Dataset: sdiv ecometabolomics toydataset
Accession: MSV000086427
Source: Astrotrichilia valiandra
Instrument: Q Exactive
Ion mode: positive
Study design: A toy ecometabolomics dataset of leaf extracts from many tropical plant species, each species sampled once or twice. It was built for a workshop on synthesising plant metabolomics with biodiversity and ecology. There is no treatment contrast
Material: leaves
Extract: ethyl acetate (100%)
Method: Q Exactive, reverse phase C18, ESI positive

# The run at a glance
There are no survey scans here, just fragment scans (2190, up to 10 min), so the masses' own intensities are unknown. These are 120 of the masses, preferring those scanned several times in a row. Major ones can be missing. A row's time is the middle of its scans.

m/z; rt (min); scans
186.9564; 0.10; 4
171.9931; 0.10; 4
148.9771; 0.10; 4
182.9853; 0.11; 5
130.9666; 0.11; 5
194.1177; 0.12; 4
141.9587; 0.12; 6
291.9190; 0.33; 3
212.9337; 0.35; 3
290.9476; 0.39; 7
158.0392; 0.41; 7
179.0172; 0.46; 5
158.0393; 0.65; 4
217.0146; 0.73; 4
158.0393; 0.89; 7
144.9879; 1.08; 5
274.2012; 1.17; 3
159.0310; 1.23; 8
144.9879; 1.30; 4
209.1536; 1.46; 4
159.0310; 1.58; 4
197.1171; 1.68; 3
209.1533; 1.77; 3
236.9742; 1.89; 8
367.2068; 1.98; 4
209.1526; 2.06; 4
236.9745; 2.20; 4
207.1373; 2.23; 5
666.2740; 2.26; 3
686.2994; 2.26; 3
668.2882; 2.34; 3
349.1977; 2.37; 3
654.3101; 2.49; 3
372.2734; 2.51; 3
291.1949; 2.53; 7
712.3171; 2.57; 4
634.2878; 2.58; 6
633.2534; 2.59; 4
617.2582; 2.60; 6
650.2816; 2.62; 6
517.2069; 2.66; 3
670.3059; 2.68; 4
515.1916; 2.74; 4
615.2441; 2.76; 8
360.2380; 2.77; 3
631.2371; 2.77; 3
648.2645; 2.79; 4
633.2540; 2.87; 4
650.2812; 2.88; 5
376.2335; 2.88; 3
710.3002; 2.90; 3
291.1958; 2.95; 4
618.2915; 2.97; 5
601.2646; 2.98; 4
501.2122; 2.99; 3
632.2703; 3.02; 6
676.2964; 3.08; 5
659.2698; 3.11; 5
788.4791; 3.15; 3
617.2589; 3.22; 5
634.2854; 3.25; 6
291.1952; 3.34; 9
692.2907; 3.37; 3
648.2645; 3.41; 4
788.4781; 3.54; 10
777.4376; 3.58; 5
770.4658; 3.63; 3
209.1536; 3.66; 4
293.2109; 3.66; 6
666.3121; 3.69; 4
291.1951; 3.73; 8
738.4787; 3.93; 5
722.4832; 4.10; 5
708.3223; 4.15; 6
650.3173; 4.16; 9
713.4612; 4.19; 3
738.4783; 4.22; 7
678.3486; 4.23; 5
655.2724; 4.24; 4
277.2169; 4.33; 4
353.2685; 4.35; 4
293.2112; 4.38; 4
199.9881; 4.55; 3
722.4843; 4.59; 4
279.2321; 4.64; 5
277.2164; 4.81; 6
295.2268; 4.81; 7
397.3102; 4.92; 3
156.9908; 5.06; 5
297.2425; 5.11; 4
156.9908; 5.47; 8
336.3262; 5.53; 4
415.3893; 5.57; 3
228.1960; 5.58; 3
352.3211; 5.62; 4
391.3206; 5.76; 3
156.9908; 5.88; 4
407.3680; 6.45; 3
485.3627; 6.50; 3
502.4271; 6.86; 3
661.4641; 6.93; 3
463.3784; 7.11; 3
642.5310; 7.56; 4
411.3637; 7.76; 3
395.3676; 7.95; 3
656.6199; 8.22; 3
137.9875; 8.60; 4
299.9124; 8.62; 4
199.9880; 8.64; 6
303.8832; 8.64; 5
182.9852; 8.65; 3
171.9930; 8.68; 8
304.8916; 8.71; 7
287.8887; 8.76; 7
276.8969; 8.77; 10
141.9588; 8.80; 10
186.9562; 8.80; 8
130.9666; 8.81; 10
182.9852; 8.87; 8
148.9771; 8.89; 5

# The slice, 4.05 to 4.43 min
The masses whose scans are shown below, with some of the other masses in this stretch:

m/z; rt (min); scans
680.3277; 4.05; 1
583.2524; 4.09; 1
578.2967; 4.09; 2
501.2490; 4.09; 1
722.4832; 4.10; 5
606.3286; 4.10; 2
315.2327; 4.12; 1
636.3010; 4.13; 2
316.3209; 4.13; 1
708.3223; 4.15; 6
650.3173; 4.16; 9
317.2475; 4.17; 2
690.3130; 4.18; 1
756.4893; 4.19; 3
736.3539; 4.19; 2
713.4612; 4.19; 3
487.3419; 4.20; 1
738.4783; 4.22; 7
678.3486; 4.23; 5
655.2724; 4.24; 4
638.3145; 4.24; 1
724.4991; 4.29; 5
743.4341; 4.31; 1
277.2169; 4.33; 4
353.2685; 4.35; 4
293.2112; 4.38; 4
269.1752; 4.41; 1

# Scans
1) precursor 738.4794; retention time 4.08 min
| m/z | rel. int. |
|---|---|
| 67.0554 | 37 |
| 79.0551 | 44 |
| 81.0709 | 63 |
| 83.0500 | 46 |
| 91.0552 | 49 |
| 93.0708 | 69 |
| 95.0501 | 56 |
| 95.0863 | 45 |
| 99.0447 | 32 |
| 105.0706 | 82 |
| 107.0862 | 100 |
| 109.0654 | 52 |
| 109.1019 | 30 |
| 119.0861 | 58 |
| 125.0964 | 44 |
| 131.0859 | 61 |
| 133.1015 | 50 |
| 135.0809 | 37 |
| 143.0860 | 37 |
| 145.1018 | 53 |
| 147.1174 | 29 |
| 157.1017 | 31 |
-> C40H68NO11+; most likely C40H64O11 as [M+NH4]+. No structure assigned. Confidence 0.77.
Assigned peaks: 67.0554 = C5H7+; 79.0551 = C6H7+; 81.0709 = C6H9+; 83.0500 = C5H7O+; 91.0552 = C7H7+; 93.0708 = C7H9+; 95.0501 = C6H7O+; 95.0863 = C7H11+; 99.0447 = C5H7O2+; 105.0706 = C8H9+; 107.0862 = C8H11+; 109.0654 = C7H9O+; 109.1019 = C8H13+; 119.0861 = C9H11+; 125.0964 = C8H13O+; 131.0859 = C10H11+; 133.1015 = C10H13+; 135.0809 = C9H11O+; 143.0860 = C11H11+; 145.1018 = C11H13+; 147.1174 = C11H15+; 157.1017 = C12H13+

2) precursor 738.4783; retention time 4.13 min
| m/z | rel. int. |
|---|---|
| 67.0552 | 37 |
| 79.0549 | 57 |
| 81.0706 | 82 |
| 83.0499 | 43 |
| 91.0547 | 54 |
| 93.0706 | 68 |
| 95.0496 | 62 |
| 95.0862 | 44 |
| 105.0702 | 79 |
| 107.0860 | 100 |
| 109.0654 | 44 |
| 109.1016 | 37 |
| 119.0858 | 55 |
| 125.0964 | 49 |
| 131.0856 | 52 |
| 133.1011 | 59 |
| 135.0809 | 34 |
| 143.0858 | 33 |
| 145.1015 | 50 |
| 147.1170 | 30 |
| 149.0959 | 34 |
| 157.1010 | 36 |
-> C40H68NO11+; most likely C40H64O11 as [M+NH4]+. No structure assigned. Confidence 0.77.
Assigned peaks: 67.0552 = C5H7+; 79.0549 = C6H7+; 81.0706 = C6H9+; 83.0499 = C5H7O+; 91.0547 = C7H7+; 93.0706 = C7H9+; 95.0496 = C6H7O+; 95.0862 = C7H11+; 105.0702 = C8H9+; 107.0860 = C8H11+; 109.0654 = C7H9O+; 109.1016 = C8H13+; 119.0858 = C9H11+; 125.0964 = C8H13O+; 131.0856 = C10H11+; 133.1011 = C10H13+; 135.0809 = C9H11O+; 143.0858 = C11H11+; 145.1015 = C11H13+; 147.1170 = C11H15+; 149.0959 = C10H13O+; 157.1010 = C12H13+

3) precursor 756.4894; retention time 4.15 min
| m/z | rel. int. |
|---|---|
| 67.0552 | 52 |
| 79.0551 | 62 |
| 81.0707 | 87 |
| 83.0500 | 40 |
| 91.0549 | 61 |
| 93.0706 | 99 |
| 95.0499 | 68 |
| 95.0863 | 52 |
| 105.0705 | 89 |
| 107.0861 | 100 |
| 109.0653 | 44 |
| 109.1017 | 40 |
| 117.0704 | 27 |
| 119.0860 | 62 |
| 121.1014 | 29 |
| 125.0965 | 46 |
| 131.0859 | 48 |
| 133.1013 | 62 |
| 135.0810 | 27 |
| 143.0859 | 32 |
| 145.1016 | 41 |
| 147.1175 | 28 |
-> C40H70NO12+; most likely C40H66O12 as [M+NH4]+. No structure assigned. Confidence 0.78.
Assigned peaks: 67.0552 = C5H7+; 79.0551 = C6H7+; 81.0707 = C6H9+; 83.0500 = C5H7O+; 91.0549 = C7H7+; 93.0706 = C7H9+; 95.0499 = C6H7O+; 95.0863 = C7H11+; 105.0705 = C8H9+; 107.0861 = C8H11+; 109.0653 = C7H9O+; 109.1017 = C8H13+; 117.0704 = C9H9+; 119.0860 = C9H11+; 121.1014 = C9H13+; 125.0965 = C8H13O+; 131.0859 = C10H11+; 133.1013 = C10H13+; 135.0810 = C9H11O+; 143.0859 = C11H11+; 145.1016 = C11H13+; 147.1175 = C11H15+

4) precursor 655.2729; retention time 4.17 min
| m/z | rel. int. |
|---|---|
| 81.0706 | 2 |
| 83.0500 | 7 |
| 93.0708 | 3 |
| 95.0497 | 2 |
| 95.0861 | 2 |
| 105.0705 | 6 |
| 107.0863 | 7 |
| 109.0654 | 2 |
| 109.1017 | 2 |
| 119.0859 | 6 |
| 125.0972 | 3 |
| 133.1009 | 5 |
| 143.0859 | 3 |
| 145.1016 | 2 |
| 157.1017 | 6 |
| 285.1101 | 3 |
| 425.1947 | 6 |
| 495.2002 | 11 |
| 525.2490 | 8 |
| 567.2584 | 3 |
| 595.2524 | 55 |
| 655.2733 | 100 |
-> C33H44NaO12+; most likely C33H44O12 as [M+Na]+. No structure assigned. Confidence 0.97.
Assigned peaks: 83.0500 = C5H7O+; 93.0708 = C7H9+; 105.0705 = C8H9+; 107.0863 = C8H11+; 109.1017 = C8H13+; 119.0859 = C9H11+; 125.0972 = C8H13O+; 133.1009 = C10H13+; 143.0859 = C11H11+; 145.1016 = C11H13+; 157.1017 = C12H13+; 285.1101 = C15H18NaO4+; 425.1947 = C23H30NaO6+; 495.2002 = C26H32NaO8+ (loss of C7H12O4); 595.2524 = C31H40NaO10+ (loss of C2H4O2); 655.2733 = C33H44NaO12+ precursor

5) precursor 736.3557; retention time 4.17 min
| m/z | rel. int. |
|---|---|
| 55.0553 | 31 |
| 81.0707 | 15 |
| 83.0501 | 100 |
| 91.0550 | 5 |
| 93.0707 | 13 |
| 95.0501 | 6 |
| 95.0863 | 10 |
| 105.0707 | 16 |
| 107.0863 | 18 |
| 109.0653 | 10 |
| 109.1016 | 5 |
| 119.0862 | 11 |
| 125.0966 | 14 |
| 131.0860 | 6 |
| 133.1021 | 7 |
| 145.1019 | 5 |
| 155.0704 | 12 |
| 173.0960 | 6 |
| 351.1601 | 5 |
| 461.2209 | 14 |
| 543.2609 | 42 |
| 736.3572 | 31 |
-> C37H54NO14+; most likely C37H50O14 as [M+NH4]+. No structure assigned. Confidence 0.93.
Assigned peaks: 55.0553 = C4H7+; 81.0707 = C6H9+; 83.0501 = C5H7O+; 91.0550 = C7H7+; 93.0707 = C7H9+; 95.0501 = C6H7O+; 95.0863 = C7H11+; 105.0707 = C8H9+; 107.0863 = C8H11+; 109.0653 = C7H9O+; 109.1016 = C8H13+; 119.0862 = C9H11+; 125.0966 = C8H13O+; 131.0860 = C10H11+; 133.1021 = C10H13+; 145.1019 = C11H13+; 155.0704 = C8H11O3+; 173.0960 = C12H13O+; 351.1601 = C22H23O4+; 543.2609 = C30H39O9+ (loss of C7H15NO5); 736.3572 = C37H54NO14+ precursor

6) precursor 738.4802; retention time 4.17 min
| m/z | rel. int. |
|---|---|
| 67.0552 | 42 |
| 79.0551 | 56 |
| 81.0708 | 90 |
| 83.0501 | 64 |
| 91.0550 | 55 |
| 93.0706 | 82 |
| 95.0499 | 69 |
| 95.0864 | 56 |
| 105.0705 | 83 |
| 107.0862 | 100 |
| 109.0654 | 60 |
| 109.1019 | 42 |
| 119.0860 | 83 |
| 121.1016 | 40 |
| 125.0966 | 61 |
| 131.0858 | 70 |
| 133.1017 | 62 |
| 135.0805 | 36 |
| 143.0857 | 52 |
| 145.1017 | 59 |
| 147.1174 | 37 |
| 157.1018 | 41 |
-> C40H68NO11+; most likely C40H64O11 as [M+NH4]+. No structure assigned. Confidence 0.77.
Assigned peaks: 67.0552 = C5H7+; 79.0551 = C6H7+; 81.0708 = C6H9+; 83.0501 = C5H7O+; 91.0550 = C7H7+; 93.0706 = C7H9+; 95.0499 = C6H7O+; 95.0864 = C7H11+; 105.0705 = C8H9+; 107.0862 = C8H11+; 109.0654 = C7H9O+; 109.1019 = C8H13+; 119.0860 = C9H11+; 121.1016 = C9H13+; 125.0966 = C8H13O+; 131.0858 = C10H11+; 133.1017 = C10H13+; 135.0805 = C9H11O+; 143.0857 = C11H11+; 145.1017 = C11H13+; 147.1174 = C11H15+; 157.1018 = C12H13+

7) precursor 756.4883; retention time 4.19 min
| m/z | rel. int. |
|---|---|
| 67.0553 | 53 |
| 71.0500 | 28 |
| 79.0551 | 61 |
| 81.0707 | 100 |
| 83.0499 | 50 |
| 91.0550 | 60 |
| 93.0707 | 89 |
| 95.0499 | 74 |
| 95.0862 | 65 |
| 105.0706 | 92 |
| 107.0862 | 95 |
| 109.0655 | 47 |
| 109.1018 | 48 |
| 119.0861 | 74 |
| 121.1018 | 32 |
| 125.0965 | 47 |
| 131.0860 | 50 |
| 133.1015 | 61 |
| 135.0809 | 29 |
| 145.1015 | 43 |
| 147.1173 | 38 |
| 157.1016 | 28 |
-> C40H70NO12+; most likely C40H66O12 as [M+NH4]+. No structure assigned. Confidence 0.78.
Assigned peaks: 67.0553 = C5H7+; 71.0500 = C4H7O+; 79.0551 = C6H7+; 81.0707 = C6H9+; 83.0499 = C5H7O+; 91.0550 = C7H7+; 93.0707 = C7H9+; 95.0499 = C6H7O+; 95.0862 = C7H11+; 105.0706 = C8H9+; 107.0862 = C8H11+; 109.0655 = C7H9O+; 109.1018 = C8H13+; 119.0861 = C9H11+; 121.1018 = C9H13+; 125.0965 = C8H13O+; 131.0860 = C10H11+; 133.1015 = C10H13+; 135.0809 = C9H11O+; 145.1015 = C11H13+; 147.1173 = C11H15+; 157.1016 = C12H13+

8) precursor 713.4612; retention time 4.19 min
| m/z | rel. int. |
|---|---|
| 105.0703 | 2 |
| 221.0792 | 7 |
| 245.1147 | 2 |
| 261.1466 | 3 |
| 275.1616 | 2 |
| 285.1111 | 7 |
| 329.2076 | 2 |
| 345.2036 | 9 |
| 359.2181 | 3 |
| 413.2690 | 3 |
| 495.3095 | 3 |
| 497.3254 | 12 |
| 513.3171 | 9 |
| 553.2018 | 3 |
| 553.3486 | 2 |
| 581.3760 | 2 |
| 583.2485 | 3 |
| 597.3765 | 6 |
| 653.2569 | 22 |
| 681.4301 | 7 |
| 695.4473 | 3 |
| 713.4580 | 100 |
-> Best ion formula, uncertain: C40H66NaO9+. This ion alone may not settle the call.

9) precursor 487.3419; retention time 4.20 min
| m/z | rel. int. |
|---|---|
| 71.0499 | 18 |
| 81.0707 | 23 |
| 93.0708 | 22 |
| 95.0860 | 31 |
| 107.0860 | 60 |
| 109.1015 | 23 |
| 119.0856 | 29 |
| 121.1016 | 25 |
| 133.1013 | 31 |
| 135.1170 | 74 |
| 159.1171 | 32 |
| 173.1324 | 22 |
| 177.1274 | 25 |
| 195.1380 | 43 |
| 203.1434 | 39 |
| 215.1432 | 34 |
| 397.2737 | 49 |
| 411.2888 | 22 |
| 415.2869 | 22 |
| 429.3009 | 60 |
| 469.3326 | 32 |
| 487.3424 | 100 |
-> Ion formula C30H47O5+; adduct and structure open. Confidence 1.00.
Assigned peaks: 71.0499 = C4H7O+; 81.0707 = C6H9+; 93.0708 = C7H9+; 95.0860 = C7H11+; 107.0860 = C8H11+; 109.1015 = C8H13+; 119.0856 = C9H11+; 121.1016 = C9H13+; 133.1013 = C10H13+; 135.1170 = C10H15+; 159.1171 = C12H15+; 173.1324 = C13H17+; 177.1274 = C12H17O+; 195.1380 = C12H19O2+; 203.1434 = C14H19O+; 215.1432 = C15H19O+; 397.2737 = C26H37O3+ (loss of C4H10O2); 415.2869 = C26H39O4+ (loss of C4H8O); 429.3009 = C27H41O4+ (loss of C3H6O); 469.3326 = C30H45O4+ (loss of H2O); 487.3424 = C30H47O5+ precursor

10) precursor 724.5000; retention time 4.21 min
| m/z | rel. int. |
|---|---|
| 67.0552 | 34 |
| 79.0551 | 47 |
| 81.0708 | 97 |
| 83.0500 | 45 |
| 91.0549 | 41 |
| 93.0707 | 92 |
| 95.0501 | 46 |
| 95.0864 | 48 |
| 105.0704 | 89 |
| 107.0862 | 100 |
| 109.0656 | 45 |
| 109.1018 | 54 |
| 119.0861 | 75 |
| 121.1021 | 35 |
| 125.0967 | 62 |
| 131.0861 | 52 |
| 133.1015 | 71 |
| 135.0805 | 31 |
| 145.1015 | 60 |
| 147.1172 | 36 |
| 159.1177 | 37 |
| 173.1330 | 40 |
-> C40H70NO10+; most likely C40H66O10 as [M+NH4]+. No structure assigned. Confidence 0.81.
Assigned peaks: 67.0552 = C5H7+; 79.0551 = C6H7+; 81.0708 = C6H9+; 83.0500 = C5H7O+; 91.0549 = C7H7+; 93.0707 = C7H9+; 95.0501 = C6H7O+; 95.0864 = C7H11+; 105.0704 = C8H9+; 107.0862 = C8H11+; 109.0656 = C7H9O+; 109.1018 = C8H13+; 119.0861 = C9H11+; 121.1021 = C9H13+; 125.0967 = C8H13O+; 131.0861 = C10H11+; 133.1015 = C10H13+; 135.0805 = C9H11O+; 145.1015 = C11H13+; 147.1172 = C11H15+; 159.1177 = C12H15+; 173.1330 = C13H17+

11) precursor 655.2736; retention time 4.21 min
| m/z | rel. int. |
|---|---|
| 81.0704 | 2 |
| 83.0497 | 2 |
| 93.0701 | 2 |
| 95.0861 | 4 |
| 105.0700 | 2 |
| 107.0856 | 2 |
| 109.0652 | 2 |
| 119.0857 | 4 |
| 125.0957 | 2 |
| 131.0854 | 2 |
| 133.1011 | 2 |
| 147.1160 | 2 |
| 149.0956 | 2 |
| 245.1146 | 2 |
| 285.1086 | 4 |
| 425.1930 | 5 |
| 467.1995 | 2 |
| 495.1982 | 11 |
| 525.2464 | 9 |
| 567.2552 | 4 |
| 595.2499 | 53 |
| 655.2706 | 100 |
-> Small ions: 119.0857 C9H11+, 95.0861 C7H11+.

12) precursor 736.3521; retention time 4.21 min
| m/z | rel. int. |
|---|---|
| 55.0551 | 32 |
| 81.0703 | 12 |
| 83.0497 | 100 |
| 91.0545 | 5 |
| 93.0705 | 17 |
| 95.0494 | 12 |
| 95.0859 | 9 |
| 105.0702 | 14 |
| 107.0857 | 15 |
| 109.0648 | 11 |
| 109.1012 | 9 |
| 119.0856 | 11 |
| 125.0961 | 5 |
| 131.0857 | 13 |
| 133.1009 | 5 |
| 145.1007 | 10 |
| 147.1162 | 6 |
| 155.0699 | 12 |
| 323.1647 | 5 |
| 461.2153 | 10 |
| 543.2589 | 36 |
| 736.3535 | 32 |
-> C37H54NO14+; most likely C37H50O14 as [M+NH4]+. No structure assigned. Confidence 0.93.
Assigned peaks: 55.0551 = C4H7+; 81.0703 = C6H9+; 83.0497 = C5H7O+; 91.0545 = C7H7+; 93.0705 = C7H9+; 95.0494 = C6H7O+; 95.0859 = C7H11+; 105.0702 = C8H9+; 107.0857 = C8H11+; 109.0648 = C7H9O+; 109.1012 = C8H13+; 119.0856 = C9H11+; 125.0961 = C8H13O+; 131.0857 = C10H11+; 133.1009 = C10H13+; 145.1007 = C11H13+; 155.0699 = C8H11O3+; 323.1647 = C21H23O3+; 543.2589 = C30H39O9+ (loss of C7H15NO5); 736.3535 = C37H54NO14+ precursor

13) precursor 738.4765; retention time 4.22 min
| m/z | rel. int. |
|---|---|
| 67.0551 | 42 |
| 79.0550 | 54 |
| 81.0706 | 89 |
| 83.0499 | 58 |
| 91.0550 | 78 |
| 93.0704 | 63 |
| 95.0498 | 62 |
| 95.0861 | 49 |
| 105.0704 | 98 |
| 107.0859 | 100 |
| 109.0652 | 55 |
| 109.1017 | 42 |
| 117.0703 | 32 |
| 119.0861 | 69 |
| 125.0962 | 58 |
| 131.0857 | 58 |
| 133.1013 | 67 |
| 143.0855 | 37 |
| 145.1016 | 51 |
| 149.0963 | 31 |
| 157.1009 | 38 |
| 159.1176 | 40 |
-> C40H68NO11+; most likely C40H64O11 as [M+NH4]+. No structure assigned. Confidence 0.77.
Assigned peaks: 67.0551 = C5H7+; 79.0550 = C6H7+; 81.0706 = C6H9+; 83.0499 = C5H7O+; 91.0550 = C7H7+; 93.0704 = C7H9+; 95.0498 = C6H7O+; 95.0861 = C7H11+; 105.0704 = C8H9+; 107.0859 = C8H11+; 109.0652 = C7H9O+; 109.1017 = C8H13+; 117.0703 = C9H9+; 119.0861 = C9H11+; 125.0962 = C8H13O+; 131.0857 = C10H11+; 133.1013 = C10H13+; 143.0855 = C11H11+; 145.1016 = C11H13+; 149.0963 = C10H13O+; 157.1009 = C12H13+; 159.1176 = C12H15+

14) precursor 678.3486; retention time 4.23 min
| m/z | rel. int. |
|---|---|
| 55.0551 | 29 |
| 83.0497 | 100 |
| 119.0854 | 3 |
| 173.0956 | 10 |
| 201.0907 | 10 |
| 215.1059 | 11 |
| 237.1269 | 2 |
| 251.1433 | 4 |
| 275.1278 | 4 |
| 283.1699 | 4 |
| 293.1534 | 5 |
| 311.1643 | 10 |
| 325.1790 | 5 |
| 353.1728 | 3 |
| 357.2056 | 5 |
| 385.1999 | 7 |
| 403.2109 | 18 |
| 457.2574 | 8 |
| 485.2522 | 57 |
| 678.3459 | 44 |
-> Small ions: 83.0497 C5H7O+, 55.0551 C4H7+.

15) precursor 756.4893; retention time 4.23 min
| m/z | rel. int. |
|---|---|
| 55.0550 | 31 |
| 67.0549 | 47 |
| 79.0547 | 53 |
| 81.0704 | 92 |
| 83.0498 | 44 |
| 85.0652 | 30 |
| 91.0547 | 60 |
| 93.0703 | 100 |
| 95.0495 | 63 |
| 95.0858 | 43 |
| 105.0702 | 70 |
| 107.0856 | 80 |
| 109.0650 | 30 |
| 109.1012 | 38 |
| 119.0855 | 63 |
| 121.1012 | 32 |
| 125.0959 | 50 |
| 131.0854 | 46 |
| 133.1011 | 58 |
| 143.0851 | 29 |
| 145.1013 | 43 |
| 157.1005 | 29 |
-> C40H70NO12+; most likely C40H66O12 as [M+NH4]+. No structure assigned. Confidence 0.78.
Assigned peaks: 55.0550 = C4H7+; 67.0549 = C5H7+; 79.0547 = C6H7+; 81.0704 = C6H9+; 83.0498 = C5H7O+; 85.0652 = C5H9O+; 91.0547 = C7H7+; 93.0703 = C7H9+; 95.0495 = C6H7O+; 95.0858 = C7H11+; 105.0702 = C8H9+; 107.0856 = C8H11+; 109.0650 = C7H9O+; 109.1012 = C8H13+; 119.0855 = C9H11+; 121.1012 = C9H13+; 125.0959 = C8H13O+; 131.0854 = C10H11+; 133.1011 = C10H13+; 143.0851 = C11H11+; 145.1013 = C11H13+

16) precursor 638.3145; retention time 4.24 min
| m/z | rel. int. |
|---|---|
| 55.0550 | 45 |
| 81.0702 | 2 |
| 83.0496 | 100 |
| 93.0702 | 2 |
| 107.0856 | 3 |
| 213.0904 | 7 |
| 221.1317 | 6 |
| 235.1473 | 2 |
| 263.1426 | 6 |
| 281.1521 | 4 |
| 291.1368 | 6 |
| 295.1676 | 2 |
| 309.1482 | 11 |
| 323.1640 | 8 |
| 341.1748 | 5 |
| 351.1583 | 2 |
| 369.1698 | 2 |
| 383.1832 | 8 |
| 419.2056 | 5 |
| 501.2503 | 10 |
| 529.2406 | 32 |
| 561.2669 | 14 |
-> Small ions: 83.0496 C5H7O+, 55.0550 C4H7+. Ranked ion formulas (unconfirmed): C25H53NO15P+, score 0.08.

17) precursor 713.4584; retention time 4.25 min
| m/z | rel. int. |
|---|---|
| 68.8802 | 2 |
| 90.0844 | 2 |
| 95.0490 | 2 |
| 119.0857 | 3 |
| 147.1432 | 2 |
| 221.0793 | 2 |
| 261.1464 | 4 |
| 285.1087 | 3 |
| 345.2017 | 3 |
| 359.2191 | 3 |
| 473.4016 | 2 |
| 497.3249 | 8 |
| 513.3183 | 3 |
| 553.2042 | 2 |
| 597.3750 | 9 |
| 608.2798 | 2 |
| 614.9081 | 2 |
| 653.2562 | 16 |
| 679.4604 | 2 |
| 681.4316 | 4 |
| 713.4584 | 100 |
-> Best ion formula, uncertain: C40H66NaO9+. This ion alone may not settle the call.

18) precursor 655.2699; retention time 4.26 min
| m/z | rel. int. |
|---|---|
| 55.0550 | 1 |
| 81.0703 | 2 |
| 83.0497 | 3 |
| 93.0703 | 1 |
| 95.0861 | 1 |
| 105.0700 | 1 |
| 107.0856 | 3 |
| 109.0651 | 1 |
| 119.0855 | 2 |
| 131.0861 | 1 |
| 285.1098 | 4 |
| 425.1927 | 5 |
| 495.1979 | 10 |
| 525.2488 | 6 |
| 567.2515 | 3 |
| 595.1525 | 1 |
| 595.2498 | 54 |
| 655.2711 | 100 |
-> C33H44NaO12+; most likely C33H44O12 as [M+Na]+. No structure assigned.

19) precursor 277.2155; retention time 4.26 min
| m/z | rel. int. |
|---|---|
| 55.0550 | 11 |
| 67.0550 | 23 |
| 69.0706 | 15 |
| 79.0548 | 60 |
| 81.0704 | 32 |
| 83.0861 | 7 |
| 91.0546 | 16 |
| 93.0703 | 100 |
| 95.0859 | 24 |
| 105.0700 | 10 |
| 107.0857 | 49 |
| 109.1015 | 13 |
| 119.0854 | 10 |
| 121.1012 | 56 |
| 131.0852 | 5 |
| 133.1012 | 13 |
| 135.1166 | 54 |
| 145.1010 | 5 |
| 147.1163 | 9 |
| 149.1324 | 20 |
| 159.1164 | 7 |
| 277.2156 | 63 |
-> Lipid FA 18:3;O (C18H30O3, [M+H-H2O]+), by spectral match. Only the carbons, unsaturation and extra oxygens of the chain are known. Belongs to fatty acid.
Assigned peaks: 55.0550 = C4H7+; 67.0550 = C5H7+; 69.0706 = C5H9+; 79.0548 = C6H7+ (loss of C12H22O2); 81.0704 = C6H9+ (loss of C12H20O2); 83.0861 = C6H11+ (loss of C12H18O2); 91.0546 = C7H7+ (loss of C11H22O2); 93.0703 = C7H9+ (loss of C11H20O2); 95.0859 = C7H11+ (loss of C11H18O2); 105.0700 = C8H9+ (loss of C10H20O2); 107.0857 = C8H11+ (loss of C10H18O2); 109.1015 = C8H13+ (loss of C10H16O2); 119.0854 = C9H11+ (loss of C9H18O2); 121.1012 = C9H13+ (loss of C9H16O2); 131.0852 = C10H11+ (loss of C8H18O2); 133.1012 = C10H13+ (loss of C8H16O2); 135.1166 = C10H15+ (loss of C8H14O2); 145.1010 = C11H13+ (loss of C7H16O2); 147.1163 = C11H15+ (loss of C7H14O2); 149.1324 = C11H17+ (loss of C7H12O2); 159.1164 = C12H15+ (loss of C6H14O2); 277.2156 = C18H29O2+ precursor

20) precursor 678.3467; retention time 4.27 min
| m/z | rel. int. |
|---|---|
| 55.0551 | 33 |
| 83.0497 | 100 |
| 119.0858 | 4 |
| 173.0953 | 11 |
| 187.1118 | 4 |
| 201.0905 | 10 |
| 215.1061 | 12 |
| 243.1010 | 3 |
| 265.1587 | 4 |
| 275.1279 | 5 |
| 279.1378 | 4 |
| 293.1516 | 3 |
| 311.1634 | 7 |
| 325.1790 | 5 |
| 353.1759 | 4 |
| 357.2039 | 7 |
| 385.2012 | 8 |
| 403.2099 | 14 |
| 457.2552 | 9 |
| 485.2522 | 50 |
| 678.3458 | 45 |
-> Small ions: 83.0497 C5H7O+, 55.0551 C4H7+.

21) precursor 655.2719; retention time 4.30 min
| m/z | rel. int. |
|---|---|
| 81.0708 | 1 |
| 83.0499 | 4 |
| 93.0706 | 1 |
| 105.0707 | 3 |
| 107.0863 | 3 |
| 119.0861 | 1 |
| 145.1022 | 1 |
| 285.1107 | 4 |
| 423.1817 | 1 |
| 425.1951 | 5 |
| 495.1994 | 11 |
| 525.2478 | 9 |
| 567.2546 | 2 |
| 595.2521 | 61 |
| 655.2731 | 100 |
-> C33H44NaO12+; most likely C33H44O12 as [M+Na]+. No structure assigned. Confidence 0.98.
Assigned peaks: 83.0499 = C5H7O+; 105.0707 = C8H9+; 107.0863 = C8H11+; 285.1107 = C15H18NaO4+; 425.1951 = C23H30NaO6+; 495.1994 = C26H32NaO8+ (loss of C7H12O4); 595.2521 = C31H40NaO10+ (loss of C2H4O2); 655.2731 = C33H44NaO12+ precursor

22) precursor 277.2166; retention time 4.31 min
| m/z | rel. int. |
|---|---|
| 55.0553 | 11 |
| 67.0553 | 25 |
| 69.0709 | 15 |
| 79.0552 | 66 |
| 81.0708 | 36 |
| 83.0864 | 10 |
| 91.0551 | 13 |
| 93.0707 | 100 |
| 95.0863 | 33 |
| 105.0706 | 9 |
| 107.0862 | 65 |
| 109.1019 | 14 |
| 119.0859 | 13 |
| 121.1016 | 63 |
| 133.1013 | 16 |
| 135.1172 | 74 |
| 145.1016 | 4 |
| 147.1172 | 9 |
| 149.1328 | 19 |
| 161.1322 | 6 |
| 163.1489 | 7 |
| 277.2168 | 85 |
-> Ion formula C18H29O2+; adduct and structure open. Confidence 1.00.
Assigned peaks: 55.0553 = C4H7+; 67.0553 = C5H7+; 69.0709 = C5H9+; 79.0552 = C6H7+ (loss of C12H22O2); 81.0708 = C6H9+ (loss of C12H20O2); 83.0864 = C6H11+ (loss of C12H18O2); 91.0551 = C7H7+ (loss of C11H22O2); 93.0707 = C7H9+ (loss of C11H20O2); 95.0863 = C7H11+ (loss of C11H18O2); 105.0706 = C8H9+ (loss of C10H20O2); 107.0862 = C8H11+ (loss of C10H18O2); 109.1019 = C8H13+ (loss of C10H16O2); 119.0859 = C9H11+ (loss of C9H18O2); 121.1016 = C9H13+ (loss of C9H16O2); 133.1013 = C10H13+ (loss of C8H16O2); 135.1172 = C10H15+ (loss of C8H14O2); 147.1172 = C11H15+ (loss of C7H14O2); 149.1328 = C11H17+ (loss of C7H12O2); 161.1322 = C12H17+ (loss of C6H12O2); 163.1489 = C12H19+ (loss of C6H10O2); 277.2168 = C18H29O2+ precursor

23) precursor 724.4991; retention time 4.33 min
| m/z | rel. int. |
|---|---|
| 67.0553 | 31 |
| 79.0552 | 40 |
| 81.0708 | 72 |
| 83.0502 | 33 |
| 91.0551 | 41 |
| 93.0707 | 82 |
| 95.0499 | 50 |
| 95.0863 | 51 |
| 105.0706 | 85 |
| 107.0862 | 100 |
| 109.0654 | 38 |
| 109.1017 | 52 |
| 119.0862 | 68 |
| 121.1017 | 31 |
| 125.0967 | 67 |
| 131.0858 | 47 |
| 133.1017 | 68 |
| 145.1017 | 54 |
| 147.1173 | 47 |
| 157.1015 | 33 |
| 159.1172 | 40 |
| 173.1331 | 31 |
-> C40H70NO10+; most likely C40H66O10 as [M+NH4]+. No structure assigned. Confidence 0.81.
Assigned peaks: 67.0553 = C5H7+; 79.0552 = C6H7+; 81.0708 = C6H9+; 83.0502 = C5H7O+; 91.0551 = C7H7+; 93.0707 = C7H9+; 95.0499 = C6H7O+; 95.0863 = C7H11+; 105.0706 = C8H9+; 107.0862 = C8H11+; 109.0654 = C7H9O+; 109.1017 = C8H13+; 119.0862 = C9H11+; 121.1017 = C9H13+; 125.0967 = C8H13O+; 131.0858 = C10H11+; 133.1017 = C10H13+; 145.1017 = C11H13+; 147.1173 = C11H15+; 157.1015 = C12H13+; 159.1172 = C12H15+; 173.1331 = C13H17+

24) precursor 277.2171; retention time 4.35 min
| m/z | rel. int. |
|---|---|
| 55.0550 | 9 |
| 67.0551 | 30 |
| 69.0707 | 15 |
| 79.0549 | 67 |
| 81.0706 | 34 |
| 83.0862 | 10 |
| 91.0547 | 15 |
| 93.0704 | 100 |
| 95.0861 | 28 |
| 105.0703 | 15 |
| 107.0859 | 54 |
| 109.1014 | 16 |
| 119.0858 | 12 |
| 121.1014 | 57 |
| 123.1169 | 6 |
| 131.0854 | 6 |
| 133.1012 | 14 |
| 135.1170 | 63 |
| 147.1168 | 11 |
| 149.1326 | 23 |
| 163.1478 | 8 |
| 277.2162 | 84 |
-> Ion formula C18H29O2+; adduct and structure open. Confidence 1.00.
Assigned peaks: 55.0550 = C4H7+; 67.0551 = C5H7+; 69.0707 = C5H9+; 79.0549 = C6H7+ (loss of C12H22O2); 81.0706 = C6H9+ (loss of C12H20O2); 83.0862 = C6H11+ (loss of C12H18O2); 91.0547 = C7H7+ (loss of C11H22O2); 93.0704 = C7H9+ (loss of C11H20O2); 95.0861 = C7H11+ (loss of C11H18O2); 105.0703 = C8H9+ (loss of C10H20O2); 107.0859 = C8H11+ (loss of C10H18O2); 109.1014 = C8H13+ (loss of C10H16O2); 119.0858 = C9H11+ (loss of C9H18O2); 121.1014 = C9H13+ (loss of C9H16O2); 123.1169 = C9H15+ (loss of C9H14O2); 131.0854 = C10H11+ (loss of C8H18O2); 133.1012 = C10H13+ (loss of C8H16O2); 135.1170 = C10H15+ (loss of C8H14O2); 147.1168 = C11H15+ (loss of C7H14O2); 149.1326 = C11H17+ (loss of C7H12O2); 163.1478 = C12H19+ (loss of C6H10O2); 277.2162 = C18H29O2+ precursor

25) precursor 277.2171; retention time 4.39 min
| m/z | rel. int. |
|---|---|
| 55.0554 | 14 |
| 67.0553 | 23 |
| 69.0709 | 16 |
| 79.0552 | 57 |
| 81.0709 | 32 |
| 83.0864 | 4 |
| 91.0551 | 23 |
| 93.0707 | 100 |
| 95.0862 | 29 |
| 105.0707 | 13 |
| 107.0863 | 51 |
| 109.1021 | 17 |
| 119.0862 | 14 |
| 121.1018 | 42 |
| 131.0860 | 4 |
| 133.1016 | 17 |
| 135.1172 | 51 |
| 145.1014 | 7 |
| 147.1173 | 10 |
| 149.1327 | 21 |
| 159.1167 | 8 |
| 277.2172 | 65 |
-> Ion formula C18H29O2+; adduct and structure open. Confidence 1.00. Class: Fatty Acyls.
Assigned peaks: 55.0554 = C4H7+; 67.0553 = C5H7+; 69.0709 = C5H9+; 79.0552 = C6H7+ (loss of C12H22O2); 81.0709 = C6H9+ (loss of C12H20O2); 83.0864 = C6H11+ (loss of C12H18O2); 91.0551 = C7H7+ (loss of C11H22O2); 93.0707 = C7H9+ (loss of C11H20O2); 95.0862 = C7H11+ (loss of C11H18O2); 105.0707 = C8H9+ (loss of C10H20O2); 107.0863 = C8H11+ (loss of C10H18O2); 109.1021 = C8H13+ (loss of C10H16O2); 119.0862 = C9H11+ (loss of C9H18O2); 121.1018 = C9H13+ (loss of C9H16O2); 131.0860 = C10H11+ (loss of C8H18O2); 133.1016 = C10H13+ (loss of C8H16O2); 135.1172 = C10H15+ (loss of C8H14O2); 145.1014 = C11H13+ (loss of C7H16O2); 147.1173 = C11H15+ (loss of C7H14O2); 149.1327 = C11H17+ (loss of C7H12O2); 159.1167 = C12H15+ (loss of C6H14O2); 277.2172 = C18H29O2+ precursor

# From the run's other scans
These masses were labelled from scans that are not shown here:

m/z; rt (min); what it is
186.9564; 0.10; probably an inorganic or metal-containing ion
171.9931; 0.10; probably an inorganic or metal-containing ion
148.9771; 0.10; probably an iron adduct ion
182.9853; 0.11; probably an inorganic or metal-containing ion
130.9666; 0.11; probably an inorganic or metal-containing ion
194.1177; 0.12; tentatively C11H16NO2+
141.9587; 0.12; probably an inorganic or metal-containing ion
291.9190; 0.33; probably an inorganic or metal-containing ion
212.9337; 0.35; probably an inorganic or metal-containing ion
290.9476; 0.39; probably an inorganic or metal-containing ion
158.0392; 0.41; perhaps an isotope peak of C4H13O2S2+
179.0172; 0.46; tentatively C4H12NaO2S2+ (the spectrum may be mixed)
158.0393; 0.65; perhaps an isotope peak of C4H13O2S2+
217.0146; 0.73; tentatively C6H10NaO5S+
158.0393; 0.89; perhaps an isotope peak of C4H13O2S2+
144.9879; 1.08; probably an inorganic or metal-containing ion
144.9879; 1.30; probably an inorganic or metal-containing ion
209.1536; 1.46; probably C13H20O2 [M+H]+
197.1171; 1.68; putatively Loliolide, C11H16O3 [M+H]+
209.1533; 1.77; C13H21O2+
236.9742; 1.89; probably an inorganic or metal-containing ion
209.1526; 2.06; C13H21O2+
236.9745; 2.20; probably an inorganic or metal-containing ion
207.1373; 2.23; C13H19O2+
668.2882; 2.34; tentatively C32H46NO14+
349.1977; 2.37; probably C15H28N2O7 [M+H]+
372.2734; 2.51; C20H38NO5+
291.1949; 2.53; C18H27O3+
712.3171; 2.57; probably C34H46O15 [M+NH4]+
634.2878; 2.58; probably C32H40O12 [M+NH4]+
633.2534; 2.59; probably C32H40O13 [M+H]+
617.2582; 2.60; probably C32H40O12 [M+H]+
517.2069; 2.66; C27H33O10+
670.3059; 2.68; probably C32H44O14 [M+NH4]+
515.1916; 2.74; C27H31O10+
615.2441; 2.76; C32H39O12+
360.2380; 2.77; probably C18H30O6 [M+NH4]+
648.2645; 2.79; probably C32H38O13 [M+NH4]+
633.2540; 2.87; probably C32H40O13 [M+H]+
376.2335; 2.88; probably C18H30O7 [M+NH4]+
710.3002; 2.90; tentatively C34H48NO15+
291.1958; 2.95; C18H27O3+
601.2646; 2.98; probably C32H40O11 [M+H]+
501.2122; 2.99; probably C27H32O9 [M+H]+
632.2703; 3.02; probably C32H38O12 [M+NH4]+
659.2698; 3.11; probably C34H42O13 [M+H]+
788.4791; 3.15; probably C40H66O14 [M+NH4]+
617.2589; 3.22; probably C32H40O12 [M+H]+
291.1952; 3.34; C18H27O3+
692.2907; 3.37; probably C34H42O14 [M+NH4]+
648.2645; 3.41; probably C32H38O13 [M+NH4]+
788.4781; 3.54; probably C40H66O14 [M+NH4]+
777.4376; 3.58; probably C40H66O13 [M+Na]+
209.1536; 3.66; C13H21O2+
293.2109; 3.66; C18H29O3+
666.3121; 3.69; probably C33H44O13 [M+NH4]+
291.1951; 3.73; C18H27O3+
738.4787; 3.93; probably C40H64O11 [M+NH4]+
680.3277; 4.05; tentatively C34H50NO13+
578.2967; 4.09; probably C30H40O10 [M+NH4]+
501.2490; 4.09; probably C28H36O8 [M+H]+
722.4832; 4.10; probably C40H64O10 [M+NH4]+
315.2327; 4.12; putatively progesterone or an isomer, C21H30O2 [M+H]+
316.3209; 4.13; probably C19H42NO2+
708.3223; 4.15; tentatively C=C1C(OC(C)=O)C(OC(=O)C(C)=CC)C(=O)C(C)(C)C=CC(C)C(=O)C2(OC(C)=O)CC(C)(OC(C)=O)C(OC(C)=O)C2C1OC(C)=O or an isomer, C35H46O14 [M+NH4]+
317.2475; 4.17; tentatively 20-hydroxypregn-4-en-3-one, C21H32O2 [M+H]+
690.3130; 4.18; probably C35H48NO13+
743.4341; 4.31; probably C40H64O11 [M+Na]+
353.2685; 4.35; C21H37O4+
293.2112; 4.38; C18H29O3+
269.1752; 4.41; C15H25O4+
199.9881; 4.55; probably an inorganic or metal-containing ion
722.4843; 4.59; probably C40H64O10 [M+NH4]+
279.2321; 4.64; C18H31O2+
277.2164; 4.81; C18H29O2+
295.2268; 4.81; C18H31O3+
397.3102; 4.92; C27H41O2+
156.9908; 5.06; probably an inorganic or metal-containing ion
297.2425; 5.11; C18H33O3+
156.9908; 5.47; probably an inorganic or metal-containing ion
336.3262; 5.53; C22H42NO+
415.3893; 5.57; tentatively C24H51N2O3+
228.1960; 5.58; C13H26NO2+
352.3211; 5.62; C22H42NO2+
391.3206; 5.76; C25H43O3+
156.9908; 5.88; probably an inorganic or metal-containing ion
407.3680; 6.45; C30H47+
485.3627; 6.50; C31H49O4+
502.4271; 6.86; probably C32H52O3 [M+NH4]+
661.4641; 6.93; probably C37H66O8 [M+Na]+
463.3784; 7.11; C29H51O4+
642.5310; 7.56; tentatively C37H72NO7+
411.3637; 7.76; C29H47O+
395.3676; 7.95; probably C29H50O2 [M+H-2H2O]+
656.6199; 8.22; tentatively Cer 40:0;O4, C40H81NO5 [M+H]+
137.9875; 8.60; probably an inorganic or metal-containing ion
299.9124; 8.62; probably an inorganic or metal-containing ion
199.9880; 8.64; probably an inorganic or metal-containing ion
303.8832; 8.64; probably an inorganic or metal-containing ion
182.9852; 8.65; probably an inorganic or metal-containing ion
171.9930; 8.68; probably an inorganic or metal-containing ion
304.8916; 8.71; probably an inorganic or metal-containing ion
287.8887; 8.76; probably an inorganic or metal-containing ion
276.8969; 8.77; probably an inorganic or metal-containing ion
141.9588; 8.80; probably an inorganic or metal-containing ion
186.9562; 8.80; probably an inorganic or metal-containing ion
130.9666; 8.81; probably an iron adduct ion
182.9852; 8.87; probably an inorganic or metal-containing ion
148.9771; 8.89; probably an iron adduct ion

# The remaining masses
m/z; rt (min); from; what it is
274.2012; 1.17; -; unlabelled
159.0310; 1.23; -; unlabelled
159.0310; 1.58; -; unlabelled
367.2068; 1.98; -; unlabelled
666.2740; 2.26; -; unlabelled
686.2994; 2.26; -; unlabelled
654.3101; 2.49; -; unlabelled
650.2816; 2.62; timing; probably [M+NH4]+ of the molecule that gives 633.2534 (C32H40O13)
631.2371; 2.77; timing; probably [M+H]+ of the molecule that gives 648.2645 (C32H38O13)
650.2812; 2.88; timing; probably [M+NH4]+ of the molecule that gives 633.2540 (C32H40O13)
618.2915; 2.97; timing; probably [M+NH4]+ of the molecule that gives 601.2646 (C32H40O11)
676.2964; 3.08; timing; probably [M+NH4]+ of the molecule that gives 659.2698 (C34H42O13)
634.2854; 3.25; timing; probably [M+NH4]+ of the molecule that gives 617.2589 (C32H40O12)
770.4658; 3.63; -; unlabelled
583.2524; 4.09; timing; probably [M+Na]+ of the molecule that gives 578.2967 (C30H40O10)
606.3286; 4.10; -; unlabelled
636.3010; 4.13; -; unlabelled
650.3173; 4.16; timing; probably [M+NH4]+ of the molecule that gives 655.2724 (C33H44O12)
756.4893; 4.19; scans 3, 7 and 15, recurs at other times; probably C40H66O12 [M+NH4]+ (perhaps background, or a peak's tail)
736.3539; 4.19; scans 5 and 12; probably C37H50O14 [M+NH4]+
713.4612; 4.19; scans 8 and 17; tentatively C40H66NaO9+
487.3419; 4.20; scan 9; C30H47O5+
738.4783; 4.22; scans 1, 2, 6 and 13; probably C40H64O11 [M+NH4]+
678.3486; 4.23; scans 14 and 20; unlabelled
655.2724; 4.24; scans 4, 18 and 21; probably C33H44O12 [M+Na]+
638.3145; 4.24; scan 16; unlabelled
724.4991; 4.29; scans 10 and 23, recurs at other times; probably C40H66O10 [M+NH4]+ (perhaps background, or a peak's tail)
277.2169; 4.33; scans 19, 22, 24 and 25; putatively FA 18:3;O, C18H30O3 [M+H-H2O]+

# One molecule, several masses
- At 2.59 min, 2 masses probably come from one molecule, C32H40O13: 633.2534 [M+H]+ and 650.2816 [M+NH4]+.
- At 2.79 min, 2 masses probably come from one molecule, C32H38O13: 648.2645 [M+NH4]+ and 631.2371 [M+H]+.
- At 2.87 min, 2 masses probably come from one molecule, C32H40O13: 633.2540 [M+H]+ and 650.2812 [M+NH4]+.
- At 2.98 min, 2 masses probably come from one molecule, C32H40O11: 601.2646 [M+H]+ and 618.2915 [M+NH4]+.
- At 3.11 min, 2 masses probably come from one molecule, C34H42O13: 659.2698 [M+H]+ and 676.2964 [M+NH4]+.
- At 3.22 min, 2 masses probably come from one molecule, C32H40O12: 617.2589 [M+H]+ and 634.2854 [M+NH4]+.
- At 4.09 min, 2 masses probably come from one molecule, C30H40O10: 578.2967 [M+NH4]+ and 583.2524 [M+Na]+.
- At 4.24 min, 2 masses probably come from one molecule, C33H44O12: 655.2724 [M+Na]+ and 650.3173 [M+NH4]+.